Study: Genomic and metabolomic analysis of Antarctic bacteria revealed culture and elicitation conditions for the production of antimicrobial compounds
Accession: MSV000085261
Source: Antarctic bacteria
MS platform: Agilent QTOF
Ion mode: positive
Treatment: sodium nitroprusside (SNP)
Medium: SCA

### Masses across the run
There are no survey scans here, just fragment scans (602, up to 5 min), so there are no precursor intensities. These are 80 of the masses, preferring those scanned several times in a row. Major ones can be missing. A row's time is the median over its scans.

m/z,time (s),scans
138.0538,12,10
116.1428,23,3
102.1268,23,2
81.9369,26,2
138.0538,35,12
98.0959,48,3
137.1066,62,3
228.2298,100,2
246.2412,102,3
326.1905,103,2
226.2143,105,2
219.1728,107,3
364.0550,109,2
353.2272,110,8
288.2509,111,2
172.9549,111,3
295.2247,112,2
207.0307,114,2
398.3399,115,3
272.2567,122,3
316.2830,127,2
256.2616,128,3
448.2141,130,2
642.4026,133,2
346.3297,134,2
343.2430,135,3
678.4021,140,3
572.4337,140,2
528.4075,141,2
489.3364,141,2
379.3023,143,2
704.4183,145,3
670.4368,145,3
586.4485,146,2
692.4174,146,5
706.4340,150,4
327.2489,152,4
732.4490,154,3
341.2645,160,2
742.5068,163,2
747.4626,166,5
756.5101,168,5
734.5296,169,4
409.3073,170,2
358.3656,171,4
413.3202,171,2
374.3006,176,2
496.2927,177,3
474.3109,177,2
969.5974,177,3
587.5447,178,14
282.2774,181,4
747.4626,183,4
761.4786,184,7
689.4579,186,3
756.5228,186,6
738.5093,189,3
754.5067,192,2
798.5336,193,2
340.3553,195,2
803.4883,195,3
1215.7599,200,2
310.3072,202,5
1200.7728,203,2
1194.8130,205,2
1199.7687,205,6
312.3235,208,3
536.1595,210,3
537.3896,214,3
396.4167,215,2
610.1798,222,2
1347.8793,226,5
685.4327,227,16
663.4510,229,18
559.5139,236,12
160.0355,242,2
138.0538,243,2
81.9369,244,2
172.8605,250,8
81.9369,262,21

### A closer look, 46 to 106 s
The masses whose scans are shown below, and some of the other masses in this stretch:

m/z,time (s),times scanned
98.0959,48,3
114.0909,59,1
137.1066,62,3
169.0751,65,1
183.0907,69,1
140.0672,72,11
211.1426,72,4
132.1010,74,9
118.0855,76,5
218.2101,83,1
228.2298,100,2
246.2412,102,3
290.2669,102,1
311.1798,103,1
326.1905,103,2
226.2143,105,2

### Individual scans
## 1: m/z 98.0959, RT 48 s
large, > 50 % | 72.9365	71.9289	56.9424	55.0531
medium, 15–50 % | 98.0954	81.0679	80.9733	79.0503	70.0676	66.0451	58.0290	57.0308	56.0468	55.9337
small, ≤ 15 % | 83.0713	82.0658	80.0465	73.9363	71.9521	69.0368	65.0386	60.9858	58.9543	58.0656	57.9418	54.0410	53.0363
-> Ion formula probably C6H12N+. Some main peaks are unassigned, so the spectrum may be mixed.

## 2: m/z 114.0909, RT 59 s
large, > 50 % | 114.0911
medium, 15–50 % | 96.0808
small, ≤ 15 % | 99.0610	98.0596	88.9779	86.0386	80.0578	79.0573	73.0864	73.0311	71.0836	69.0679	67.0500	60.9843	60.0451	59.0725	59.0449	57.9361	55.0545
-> Ion C6H12NO+, likely [M+H]+ of C6H11NO; structure open.

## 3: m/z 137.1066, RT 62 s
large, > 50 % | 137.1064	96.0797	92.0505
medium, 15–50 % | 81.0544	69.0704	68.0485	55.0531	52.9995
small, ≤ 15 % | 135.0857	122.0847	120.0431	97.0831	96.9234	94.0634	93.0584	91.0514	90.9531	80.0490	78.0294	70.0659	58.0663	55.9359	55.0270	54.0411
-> Ion formula C8H13N2+; adduct and structure open. Confidence 1.00.
Peaks: m/z 55.0531 C4H7+; m/z 58.0663 C3H8N+; m/z 68.0485 C4H6N+; m/z 69.0704 C5H9+; m/z 70.0659 C4H8N+; m/z 92.0505 C6H6N+; m/z 94.0634 C6H8N+; m/z 96.0797 C6H10N+; m/z 137.1064 C8H13N2+ precursor

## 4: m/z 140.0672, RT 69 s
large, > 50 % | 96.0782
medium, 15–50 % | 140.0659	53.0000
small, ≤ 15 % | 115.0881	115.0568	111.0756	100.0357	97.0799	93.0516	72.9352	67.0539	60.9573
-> Ion formula probably C5H11NNaO2+. Confidence 0.87.
Peaks: m/z 53.0000 CH2NaO+; m/z 96.0782 C4H11NNa+; m/z 100.0357 C2H7NNaO2+

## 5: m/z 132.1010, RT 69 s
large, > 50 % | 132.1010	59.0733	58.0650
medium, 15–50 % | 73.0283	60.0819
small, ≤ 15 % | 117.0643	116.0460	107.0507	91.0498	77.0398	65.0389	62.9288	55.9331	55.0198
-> Ion C6H14NO2+, likely [M+H]+ of C6H13NO2; structure open. Confidence 0.89.
Chance of each structure for C6H13NO2 [M+H]+: Beta-alanine betaine, C[N+](C)(C)CCC(=O)[O-] (0.55); something else (0.45)
Peaks: m/z 58.0650 C3H8N+; m/z 60.0819 C3H10N+; m/z 65.0389 C5H5+; m/z 73.0283 C3H5O2+; m/z 132.1010 C6H14NO2+ precursor

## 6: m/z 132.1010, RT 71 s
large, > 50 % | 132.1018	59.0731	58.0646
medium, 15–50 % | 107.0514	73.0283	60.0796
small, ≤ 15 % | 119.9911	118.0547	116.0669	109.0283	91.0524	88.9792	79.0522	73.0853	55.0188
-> Ion C6H14NO2+, likely [M+H]+ of C6H13NO2; structure open. Confidence 0.89.
Chance of each structure for C6H13NO2 [M+H]+: Beta-alanine betaine, C[N+](C)(C)CCC(=O)[O-] (0.55); something else (0.45)
Peaks: m/z 58.0646 C3H8N+; m/z 60.0796 C3H10N+; m/z 73.0283 C3H5O2+; m/z 132.1018 C6H14NO2+ precursor

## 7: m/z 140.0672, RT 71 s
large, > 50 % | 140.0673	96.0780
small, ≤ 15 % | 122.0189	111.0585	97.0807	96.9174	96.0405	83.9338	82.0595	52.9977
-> Ion formula probably C5H11NNaO2+. This scan alone may not settle the call. Confidence 0.85.
Peaks: m/z 96.0405 C3H7NNaO+; m/z 96.0780 C4H11NNa+; m/z 140.0673 C5H11NNaO2+ precursor

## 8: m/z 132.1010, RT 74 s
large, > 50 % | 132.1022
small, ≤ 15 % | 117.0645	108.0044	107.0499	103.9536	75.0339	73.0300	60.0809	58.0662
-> Ion formula probably C6H14NO2+.

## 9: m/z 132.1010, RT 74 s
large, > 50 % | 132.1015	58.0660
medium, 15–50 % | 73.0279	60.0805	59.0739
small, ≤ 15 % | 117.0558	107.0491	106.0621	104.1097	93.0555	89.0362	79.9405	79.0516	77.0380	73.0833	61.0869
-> Ion C6H14NO2+, likely [M+H]+ of C6H13NO2; structure open. Confidence 0.89.
Chance of each structure for C6H13NO2 [M+H]+: Beta-alanine betaine, C[N+](C)(C)CCC(=O)[O-] (0.55); something else (0.45)
Peaks: m/z 58.0660 C3H8N+; m/z 60.0805 C3H10N+; m/z 73.0279 C3H5O2+; m/z 132.1015 C6H14NO2+ precursor

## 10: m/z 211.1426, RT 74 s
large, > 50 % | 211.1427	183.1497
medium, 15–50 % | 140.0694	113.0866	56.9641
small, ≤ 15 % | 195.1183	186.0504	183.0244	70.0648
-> Tentatively Cyclo(proline-leucine), CC(C)CC1NC(=O)C2CCCN2C1=O or a related isomer (C11H18N2O2, [M+H]+). Confidence 0.52. Likely class: Carboxylic acids and derivatives.
Peaks: m/z 70.0648 C4H8N+; m/z 140.0694 C7H10NO2+; m/z 183.1497 C10H19N2O+; m/z 211.1427 C11H19N2O2+ precursor

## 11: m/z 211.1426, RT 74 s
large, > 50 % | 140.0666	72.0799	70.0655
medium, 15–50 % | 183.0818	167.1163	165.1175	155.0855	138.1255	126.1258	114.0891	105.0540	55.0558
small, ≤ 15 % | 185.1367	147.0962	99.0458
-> Ion formula C11H19N2O2+; adduct and structure open. This scan alone may not settle the call. Some main peaks are unassigned, so the spectrum may be mixed.

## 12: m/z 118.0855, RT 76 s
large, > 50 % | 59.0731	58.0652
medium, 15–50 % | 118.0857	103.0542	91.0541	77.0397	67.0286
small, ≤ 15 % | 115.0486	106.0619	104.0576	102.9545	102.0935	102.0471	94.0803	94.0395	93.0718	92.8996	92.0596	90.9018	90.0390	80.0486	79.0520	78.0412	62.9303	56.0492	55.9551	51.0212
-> Ion formula C5H12NO2+; adduct and structure open. Confidence 0.98. Likely class: Carboxylic acids and derivatives.
Peaks: m/z 58.0652 C3H8N+; m/z 118.0857 C5H12NO2+ precursor

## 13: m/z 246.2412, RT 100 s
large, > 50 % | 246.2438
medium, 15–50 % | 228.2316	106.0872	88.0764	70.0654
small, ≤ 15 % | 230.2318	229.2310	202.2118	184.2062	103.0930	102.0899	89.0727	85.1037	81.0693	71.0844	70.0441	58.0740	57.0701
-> Ion formula C14H32NO2+; adduct and structure open. Confidence 1.00.
Peaks: m/z 57.0701 C4H9+; m/z 71.0844 C5H11+; m/z 228.2316 C14H30NO+; m/z 246.2438 C14H32NO2+ precursor

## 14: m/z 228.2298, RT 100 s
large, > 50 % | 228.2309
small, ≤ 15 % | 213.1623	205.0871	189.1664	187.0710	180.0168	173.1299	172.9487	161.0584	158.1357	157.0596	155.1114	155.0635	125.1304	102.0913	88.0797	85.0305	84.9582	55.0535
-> Ion formula probably C14H30NO+. This scan alone may not settle the call.

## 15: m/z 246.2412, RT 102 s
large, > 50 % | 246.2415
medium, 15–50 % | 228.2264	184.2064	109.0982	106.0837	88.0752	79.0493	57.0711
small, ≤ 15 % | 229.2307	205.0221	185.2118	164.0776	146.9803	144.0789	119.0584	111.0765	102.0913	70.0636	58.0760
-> Ion C14H32NO2+, likely [M+H]+ of C14H31NO2; structure open.

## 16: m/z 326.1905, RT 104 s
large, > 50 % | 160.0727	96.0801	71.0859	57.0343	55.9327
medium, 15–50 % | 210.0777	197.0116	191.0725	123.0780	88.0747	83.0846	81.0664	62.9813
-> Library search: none. No confident formula. Small ions: 88.0747 C4H10NO+, 83.0846 C6H11+, 71.0859 C5H11+, 57.0343 C3H5O+.

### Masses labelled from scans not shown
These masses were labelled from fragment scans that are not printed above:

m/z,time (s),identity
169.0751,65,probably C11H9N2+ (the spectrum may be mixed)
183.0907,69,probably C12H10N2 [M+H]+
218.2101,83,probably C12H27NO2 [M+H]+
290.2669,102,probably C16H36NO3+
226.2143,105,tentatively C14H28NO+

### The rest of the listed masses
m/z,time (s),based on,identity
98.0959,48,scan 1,tentatively C6H12N+ (the spectrum may be mixed)
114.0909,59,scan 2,probably C6H11NO [M+H]+
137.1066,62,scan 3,C8H13N2+
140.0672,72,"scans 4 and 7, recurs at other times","tentatively C5H11NNaO2+ (perhaps background, or a peak's tail)"
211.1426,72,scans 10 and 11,"tentatively Cyclo(proline-leucine) or an isomer, C11H18N2O2 [M+H]+"
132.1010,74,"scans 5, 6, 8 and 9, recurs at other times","probably C6H13NO2 [M+H]+ (perhaps background, or a peak's tail)"
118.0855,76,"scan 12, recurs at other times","C5H12NO2+ (perhaps background, or a peak's tail)"
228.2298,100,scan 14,tentatively C14H30NO+
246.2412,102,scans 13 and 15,probably C14H31NO2 [M+H]+
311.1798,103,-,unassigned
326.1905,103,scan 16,unassigned